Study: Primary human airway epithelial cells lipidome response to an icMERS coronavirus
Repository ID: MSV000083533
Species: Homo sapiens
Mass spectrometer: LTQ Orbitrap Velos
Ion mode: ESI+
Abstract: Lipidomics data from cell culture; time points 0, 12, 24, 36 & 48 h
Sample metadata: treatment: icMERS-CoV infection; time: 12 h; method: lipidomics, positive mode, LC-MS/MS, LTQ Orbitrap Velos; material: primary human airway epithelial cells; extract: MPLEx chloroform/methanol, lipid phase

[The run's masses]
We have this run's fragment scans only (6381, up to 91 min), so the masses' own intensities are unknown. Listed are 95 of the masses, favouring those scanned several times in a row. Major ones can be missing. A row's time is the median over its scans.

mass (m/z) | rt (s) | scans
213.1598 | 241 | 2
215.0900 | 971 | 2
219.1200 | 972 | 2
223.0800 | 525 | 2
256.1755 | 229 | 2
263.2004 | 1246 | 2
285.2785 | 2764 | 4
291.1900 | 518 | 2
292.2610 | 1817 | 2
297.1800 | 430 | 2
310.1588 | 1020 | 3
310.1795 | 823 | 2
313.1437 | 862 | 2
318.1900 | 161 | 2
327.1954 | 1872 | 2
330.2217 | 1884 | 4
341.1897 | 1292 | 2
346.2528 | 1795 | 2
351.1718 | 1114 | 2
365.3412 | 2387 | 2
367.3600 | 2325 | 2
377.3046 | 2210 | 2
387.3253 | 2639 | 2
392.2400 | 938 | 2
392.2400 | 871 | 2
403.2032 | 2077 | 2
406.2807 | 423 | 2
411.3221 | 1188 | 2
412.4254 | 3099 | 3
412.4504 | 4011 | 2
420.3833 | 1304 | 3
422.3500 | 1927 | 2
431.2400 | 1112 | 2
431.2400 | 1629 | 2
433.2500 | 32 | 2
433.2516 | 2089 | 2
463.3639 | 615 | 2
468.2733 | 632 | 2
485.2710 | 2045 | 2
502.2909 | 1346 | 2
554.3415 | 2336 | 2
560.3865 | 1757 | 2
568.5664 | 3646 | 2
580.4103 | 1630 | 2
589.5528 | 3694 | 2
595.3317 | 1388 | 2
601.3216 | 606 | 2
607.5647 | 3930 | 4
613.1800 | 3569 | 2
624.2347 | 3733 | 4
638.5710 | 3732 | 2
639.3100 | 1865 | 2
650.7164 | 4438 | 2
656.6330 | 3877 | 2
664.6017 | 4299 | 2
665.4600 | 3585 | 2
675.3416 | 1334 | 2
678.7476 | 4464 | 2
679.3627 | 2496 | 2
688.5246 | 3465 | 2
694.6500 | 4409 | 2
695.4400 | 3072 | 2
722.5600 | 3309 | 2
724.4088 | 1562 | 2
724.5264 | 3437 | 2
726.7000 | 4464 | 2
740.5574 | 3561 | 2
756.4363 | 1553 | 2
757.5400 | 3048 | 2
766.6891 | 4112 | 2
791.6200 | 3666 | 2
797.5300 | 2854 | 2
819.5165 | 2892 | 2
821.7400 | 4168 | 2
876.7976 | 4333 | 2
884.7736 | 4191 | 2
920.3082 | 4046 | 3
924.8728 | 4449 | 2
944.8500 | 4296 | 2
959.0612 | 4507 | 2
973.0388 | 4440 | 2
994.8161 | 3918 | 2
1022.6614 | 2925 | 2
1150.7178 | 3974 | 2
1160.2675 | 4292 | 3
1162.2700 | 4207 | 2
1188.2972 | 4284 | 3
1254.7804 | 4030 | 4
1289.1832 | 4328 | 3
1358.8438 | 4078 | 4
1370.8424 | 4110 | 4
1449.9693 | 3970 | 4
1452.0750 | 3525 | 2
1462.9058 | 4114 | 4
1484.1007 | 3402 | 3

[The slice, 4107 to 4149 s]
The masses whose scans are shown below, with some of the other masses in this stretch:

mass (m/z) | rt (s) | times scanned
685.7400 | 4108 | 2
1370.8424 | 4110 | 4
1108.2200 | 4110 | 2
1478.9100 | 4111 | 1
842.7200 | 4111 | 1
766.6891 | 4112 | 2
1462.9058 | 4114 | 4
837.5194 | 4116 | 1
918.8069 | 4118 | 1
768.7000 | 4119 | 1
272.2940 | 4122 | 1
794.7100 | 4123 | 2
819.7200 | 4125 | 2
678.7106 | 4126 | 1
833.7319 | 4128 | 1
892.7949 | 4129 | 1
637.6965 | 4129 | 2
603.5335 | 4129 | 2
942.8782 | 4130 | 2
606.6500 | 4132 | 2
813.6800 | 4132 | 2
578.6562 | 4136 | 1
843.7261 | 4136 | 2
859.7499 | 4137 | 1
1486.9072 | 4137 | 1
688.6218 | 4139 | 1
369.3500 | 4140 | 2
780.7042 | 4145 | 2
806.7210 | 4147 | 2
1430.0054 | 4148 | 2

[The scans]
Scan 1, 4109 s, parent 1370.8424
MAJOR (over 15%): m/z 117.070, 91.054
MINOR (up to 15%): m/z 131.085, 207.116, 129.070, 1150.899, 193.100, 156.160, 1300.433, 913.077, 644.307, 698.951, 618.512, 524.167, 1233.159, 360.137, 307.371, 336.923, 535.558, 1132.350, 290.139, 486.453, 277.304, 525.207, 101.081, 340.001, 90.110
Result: Low-mass fragments fit 131.085 C10H11+, 129.070 C10H9+, 117.070 C9H9+, 91.054 C7H7+. Commonly read as 91.054 (benzyl or tropylium), though other structures fit. Formula: undetermined. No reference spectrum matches.

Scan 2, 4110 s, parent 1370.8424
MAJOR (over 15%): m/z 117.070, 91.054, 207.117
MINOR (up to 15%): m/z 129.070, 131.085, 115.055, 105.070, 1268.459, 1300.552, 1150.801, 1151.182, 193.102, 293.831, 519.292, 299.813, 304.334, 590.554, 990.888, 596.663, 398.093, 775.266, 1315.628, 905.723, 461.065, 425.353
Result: Low-mass fragments fit 131.085 C10H11+, 129.070 C10H9+, 117.070 C9H9+, 115.055 C9H7+, 105.070 C8H9+, 91.054 C7H7+. Commonly read as 91.054 (benzyl or tropylium), though other structures fit. Formula: undetermined. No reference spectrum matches.

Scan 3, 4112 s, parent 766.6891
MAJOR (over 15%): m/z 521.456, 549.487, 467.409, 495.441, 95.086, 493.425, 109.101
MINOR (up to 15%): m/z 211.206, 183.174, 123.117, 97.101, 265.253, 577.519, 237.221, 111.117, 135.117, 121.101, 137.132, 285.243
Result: [M+NH4]+ of TG 44:1, C47H88O6 (rule-based lipid annotation).
Peak formulas, by exact mass:
m/z 577.519 C37H69O4+
m/z 549.487 C35H65O4+
m/z 521.456 C33H61O4+
m/z 495.441 C31H59O4+
m/z 493.425 C31H57O4+
m/z 467.409 C29H55O4+
m/z 265.253 C18H33O+
m/z 237.221 C16H29O+
m/z 211.206 C14H27O+
m/z 183.174 C12H23O+
m/z 137.132 C10H17+
m/z 135.117 C10H15+
m/z 123.117 C9H15+
m/z 121.101 C9H13+
m/z 111.117 C8H15+
m/z 109.101 C8H13+
m/z 97.101 C7H13+
m/z 95.086 C7H11+

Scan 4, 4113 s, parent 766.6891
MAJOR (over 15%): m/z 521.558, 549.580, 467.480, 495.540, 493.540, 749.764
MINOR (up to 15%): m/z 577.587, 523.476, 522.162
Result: Composition C47H92NO6+; not identified further. This scan alone may not settle the call.

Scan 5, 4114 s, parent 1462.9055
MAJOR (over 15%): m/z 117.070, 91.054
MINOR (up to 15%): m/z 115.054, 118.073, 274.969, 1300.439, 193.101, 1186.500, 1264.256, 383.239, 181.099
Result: Low-mass fragments fit 117.070 C9H9+, 115.054 C9H7+, 91.054 C7H7+. Commonly read as 91.054 (benzyl or tropylium), though other structures fit. Formula: undetermined. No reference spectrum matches.

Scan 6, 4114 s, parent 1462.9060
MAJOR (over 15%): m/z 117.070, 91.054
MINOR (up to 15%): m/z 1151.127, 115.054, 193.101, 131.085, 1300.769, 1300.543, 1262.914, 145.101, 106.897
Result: Low-mass fragments fit 131.085 C10H11+, 117.070 C9H9+, 115.054 C9H7+, 91.054 C7H7+. Commonly read as 91.054 (benzyl or tropylium), though other structures fit. Formula: undetermined. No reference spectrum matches.

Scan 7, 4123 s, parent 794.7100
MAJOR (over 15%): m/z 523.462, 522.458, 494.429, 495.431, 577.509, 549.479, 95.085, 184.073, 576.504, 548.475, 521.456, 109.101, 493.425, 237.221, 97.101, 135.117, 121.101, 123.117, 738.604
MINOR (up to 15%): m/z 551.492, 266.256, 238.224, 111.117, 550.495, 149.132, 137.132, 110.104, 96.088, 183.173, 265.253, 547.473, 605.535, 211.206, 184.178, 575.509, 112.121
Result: Low-mass fragments fit 149.132 C11H17+, 137.132 C10H17+, 135.117 C10H15+, 123.117 C9H15+, 121.101 C9H13+, 111.117 C8H15+, 109.101 C8H13+, 97.101 C7H13+, 95.085 C7H11+. Formula: undetermined. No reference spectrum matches.

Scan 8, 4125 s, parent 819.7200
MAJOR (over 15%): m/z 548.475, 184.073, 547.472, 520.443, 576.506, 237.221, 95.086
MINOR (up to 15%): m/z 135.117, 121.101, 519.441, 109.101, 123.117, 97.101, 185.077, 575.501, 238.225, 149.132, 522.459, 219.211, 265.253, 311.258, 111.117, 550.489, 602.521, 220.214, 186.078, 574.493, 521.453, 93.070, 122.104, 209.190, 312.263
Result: Low-mass fragments fit 149.132 C11H17+, 135.117 C10H15+, 123.117 C9H15+, 121.101 C9H13+, 109.101 C8H13+, 97.101 C7H13+, 95.086 C7H11+. Formula: undetermined. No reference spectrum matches.

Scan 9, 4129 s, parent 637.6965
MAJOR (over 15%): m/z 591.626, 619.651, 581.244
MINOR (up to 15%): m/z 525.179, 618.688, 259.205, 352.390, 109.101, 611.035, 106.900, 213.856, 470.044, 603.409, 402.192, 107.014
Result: Likely inorganic or metal-containing ion. Confidence 0.80.

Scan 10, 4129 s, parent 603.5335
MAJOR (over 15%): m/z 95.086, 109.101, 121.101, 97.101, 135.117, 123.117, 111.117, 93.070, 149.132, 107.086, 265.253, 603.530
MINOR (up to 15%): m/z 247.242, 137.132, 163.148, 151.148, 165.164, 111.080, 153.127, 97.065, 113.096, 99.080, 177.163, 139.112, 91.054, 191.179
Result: C39H71O4+; most likely C39H72O5 as [M+H-H2O]+. No structure assigned. Confidence 0.88. Likely class: Glycerolipids.
Peak formulas, by exact mass:
m/z 603.530 C39H71O4+ precursor
m/z 265.253 C18H33O+
m/z 247.242 C18H31+
m/z 177.163 C13H21+
m/z 165.164 C12H21+
m/z 163.148 C12H19+
m/z 153.127 C10H17O+
m/z 151.148 C11H19+
m/z 149.132 C11H17+
m/z 139.112 C9H15O+
m/z 137.132 C10H17+
m/z 135.117 C10H15+
m/z 123.117 C9H15+
m/z 121.101 C9H13+
m/z 113.096 C7H13O+
m/z 111.117 C8H15+
m/z 111.080 C7H11O+
m/z 109.101 C8H13+
m/z 107.086 C8H11+
m/z 99.080 C6H11O+
m/z 97.101 C7H13+
m/z 97.065 C6H9O+
m/z 95.086 C7H11+
m/z 93.070 C7H9+

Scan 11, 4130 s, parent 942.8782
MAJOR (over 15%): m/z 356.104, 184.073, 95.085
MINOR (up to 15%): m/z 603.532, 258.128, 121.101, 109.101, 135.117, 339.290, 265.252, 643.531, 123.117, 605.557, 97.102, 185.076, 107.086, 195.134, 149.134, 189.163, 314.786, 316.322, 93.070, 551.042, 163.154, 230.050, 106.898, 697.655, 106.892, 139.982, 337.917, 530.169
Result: Low-mass fragments fit 135.117 C10H15+, 123.117 C9H15+, 121.101 C9H13+, 109.101 C8H13+, 107.086 C8H11+, 97.102 C7H13+, 95.085 C7H11+. Formula: undetermined. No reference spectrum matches.

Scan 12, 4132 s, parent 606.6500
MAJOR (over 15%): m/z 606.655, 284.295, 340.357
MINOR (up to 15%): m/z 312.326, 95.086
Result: Best ion formula, uncertain: C41H84NO+. Confidence 0.67.
Peak formulas, by exact mass:
m/z 606.655 C41H84NO+ precursor
m/z 340.357 C22H46NO+
m/z 312.326 C20H42NO+
m/z 284.295 C18H38NO+
Ranked candidates for C41H83NO [M+H]+:
CCCCCCCCCCCCCCCCCCCCCC(=O)NCCCCCCCCCCCCCCCCCCC (in silico), p=7%
CCCCCCCCCCCCCCCCCCCCCCCNC(=O)CCCCCCCCCCCCCCCCC (in silico), p=5%
none of these, p=88%

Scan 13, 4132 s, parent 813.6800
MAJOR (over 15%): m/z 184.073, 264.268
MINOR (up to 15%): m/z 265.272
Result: Lipid: SM 42:2;O2 (C47H93N2O6P, [M+H]+).
Peak formulas, by exact mass:
m/z 264.268 C18H34N+
m/z 184.073 C5H15NO4P+

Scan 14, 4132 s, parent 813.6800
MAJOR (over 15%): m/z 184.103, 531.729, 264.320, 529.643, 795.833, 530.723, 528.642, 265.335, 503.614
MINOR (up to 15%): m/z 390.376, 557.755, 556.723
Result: Composition C47H94N2O6P+; not identified further. This scan alone may not settle the call.

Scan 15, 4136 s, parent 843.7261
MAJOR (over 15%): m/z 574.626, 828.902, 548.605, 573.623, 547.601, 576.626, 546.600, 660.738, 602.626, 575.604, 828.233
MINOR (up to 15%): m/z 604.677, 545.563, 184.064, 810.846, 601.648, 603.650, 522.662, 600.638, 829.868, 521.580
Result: Best ion formula, uncertain: C53H96NO6+. The selected precursor is its M+1 isotope peak.

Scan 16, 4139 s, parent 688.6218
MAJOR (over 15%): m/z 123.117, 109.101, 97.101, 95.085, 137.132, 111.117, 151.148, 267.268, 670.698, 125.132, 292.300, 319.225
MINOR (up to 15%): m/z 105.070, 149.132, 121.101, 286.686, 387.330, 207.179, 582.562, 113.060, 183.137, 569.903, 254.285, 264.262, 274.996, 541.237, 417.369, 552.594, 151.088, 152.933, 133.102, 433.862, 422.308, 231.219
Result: Best ion formula, uncertain: C44H82NO4+. Confidence 0.51.
Peak formulas, by exact mass:
m/z 582.562 C40H72NO+
m/z 292.300 C20H38N+
m/z 267.268 C18H35O+
m/z 254.285 C17H36N+
m/z 183.137 C11H19O2+
m/z 151.148 C11H19+
m/z 149.132 C11H17+
m/z 137.132 C10H17+
m/z 133.102 C10H13+
m/z 125.132 C9H17+
m/z 123.117 C9H15+
m/z 121.101 C9H13+
m/z 113.060 C6H9O2+
m/z 111.117 C8H15+
m/z 109.101 C8H13+
m/z 105.070 C8H9+
m/z 97.101 C7H13+
m/z 95.085 C7H11+

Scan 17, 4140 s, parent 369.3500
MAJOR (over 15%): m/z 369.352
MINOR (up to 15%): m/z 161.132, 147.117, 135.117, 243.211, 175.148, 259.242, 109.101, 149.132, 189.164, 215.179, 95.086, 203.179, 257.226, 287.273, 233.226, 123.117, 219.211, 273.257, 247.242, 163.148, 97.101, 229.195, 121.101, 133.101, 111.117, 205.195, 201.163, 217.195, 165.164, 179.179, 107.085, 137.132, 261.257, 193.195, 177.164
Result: Composition C27H45+; not identified further. Confidence 1.00. Likely class: Steroids and steroid derivatives.
Peak formulas, by exact mass:
m/z 369.352 C27H45+ precursor
m/z 287.273 C21H35+
m/z 273.257 C20H33+
m/z 261.257 C19H33+
m/z 259.242 C19H31+
m/z 257.226 C19H29+
m/z 247.242 C18H31+
m/z 243.211 C18H27+
m/z 233.226 C17H29+
m/z 229.195 C17H25+
m/z 219.211 C16H27+
m/z 217.195 C16H25+
m/z 215.179 C16H23+
m/z 205.195 C15H25+
m/z 203.179 C15H23+
m/z 201.163 C15H21+
m/z 193.195 C14H25+
m/z 189.164 C14H21+
m/z 179.179 C13H23+
m/z 177.164 C13H21+
m/z 175.148 C13H19+
m/z 165.164 C12H21+
m/z 163.148 C12H19+
m/z 161.132 C12H17+
m/z 149.132 C11H17+
m/z 147.117 C11H15+
m/z 137.132 C10H17+
m/z 135.117 C10H15+
m/z 133.101 C10H13+
m/z 123.117 C9H15+
m/z 121.101 C9H13+
m/z 111.117 C8H15+
m/z 109.101 C8H13+
m/z 107.085 C8H11+
m/z 97.101 C7H13+
m/z 95.086 C7H11+

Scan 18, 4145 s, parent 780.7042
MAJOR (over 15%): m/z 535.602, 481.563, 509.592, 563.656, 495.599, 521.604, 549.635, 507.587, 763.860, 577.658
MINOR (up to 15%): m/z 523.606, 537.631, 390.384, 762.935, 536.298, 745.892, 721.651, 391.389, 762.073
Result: Composition C48H94NO6+; not identified further. This scan alone may not settle the call.

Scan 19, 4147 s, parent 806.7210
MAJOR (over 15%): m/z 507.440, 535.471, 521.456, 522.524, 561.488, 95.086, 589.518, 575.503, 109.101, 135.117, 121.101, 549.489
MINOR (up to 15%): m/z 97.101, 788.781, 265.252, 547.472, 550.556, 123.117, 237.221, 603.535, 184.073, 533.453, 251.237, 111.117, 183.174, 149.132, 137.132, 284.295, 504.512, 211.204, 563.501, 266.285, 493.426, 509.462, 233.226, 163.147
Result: Composition C50H96NO6+; not identified further. Confidence 1.00. Likely class: Glycerolipids.
Peak formulas, by exact mass:
m/z 603.535 C39H71O4+
m/z 589.518 C38H69O4+
m/z 575.503 C37H67O4+
m/z 563.501 C36H67O4+
m/z 561.488 C36H65O4+
m/z 550.556 C36H72NO2+
m/z 549.489 C35H65O4+
m/z 547.472 C35H63O4+
m/z 535.471 C34H63O4+
m/z 533.453 C34H61O4+
m/z 522.524 C34H68NO2+
m/z 521.456 C33H61O4+
m/z 507.440 C32H59O4+
m/z 504.512 C34H66NO+
m/z 493.426 C31H57O4+
m/z 284.295 C18H38NO+
m/z 266.285 C18H36N+
m/z 265.252 C18H33O+
m/z 251.237 C17H31O+
m/z 237.221 C16H29O+
m/z 233.226 C17H29+
m/z 211.204 C14H27O+
m/z 183.174 C12H23O+
m/z 163.147 C12H19+
m/z 149.132 C11H17+
m/z 137.132 C10H17+
m/z 135.117 C10H15+
m/z 123.117 C9H15+
m/z 121.101 C9H13+
m/z 111.117 C8H15+
m/z 109.101 C8H13+
m/z 97.101 C7H13+
m/z 95.086 C7H11+

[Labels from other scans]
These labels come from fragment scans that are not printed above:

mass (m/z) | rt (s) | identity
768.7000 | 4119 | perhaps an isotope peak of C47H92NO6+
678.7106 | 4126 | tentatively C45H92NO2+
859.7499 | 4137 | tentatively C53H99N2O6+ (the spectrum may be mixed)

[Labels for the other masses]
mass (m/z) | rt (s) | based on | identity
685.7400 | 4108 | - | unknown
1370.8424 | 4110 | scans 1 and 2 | unknown
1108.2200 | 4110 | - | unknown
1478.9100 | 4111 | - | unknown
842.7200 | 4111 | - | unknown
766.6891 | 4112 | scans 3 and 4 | TG 44:1, C47H88O6 [M+NH4]+
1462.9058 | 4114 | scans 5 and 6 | unknown
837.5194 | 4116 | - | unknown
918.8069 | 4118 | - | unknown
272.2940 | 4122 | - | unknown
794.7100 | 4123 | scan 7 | unknown
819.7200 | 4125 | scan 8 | unknown
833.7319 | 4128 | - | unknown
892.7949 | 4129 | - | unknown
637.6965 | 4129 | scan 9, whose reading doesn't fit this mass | unknown
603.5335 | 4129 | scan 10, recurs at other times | probably C39H72O5 [M+H-H2O]+ (perhaps background, or a peak's tail)
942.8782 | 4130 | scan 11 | unknown
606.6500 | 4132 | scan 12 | tentatively C41H84NO+
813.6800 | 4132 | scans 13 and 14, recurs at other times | SM 42:2;O2, C47H93N2O6P [M+H]+ (perhaps background, or a peak's tail)
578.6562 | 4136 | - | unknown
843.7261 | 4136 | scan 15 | perhaps an isotope peak of C53H96NO6+
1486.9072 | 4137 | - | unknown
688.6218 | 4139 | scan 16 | tentatively C44H82NO4+
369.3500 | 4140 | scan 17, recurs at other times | C27H45+ (perhaps background, or a peak's tail)
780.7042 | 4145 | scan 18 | probably C48H94NO6+
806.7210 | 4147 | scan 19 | C50H96NO6+
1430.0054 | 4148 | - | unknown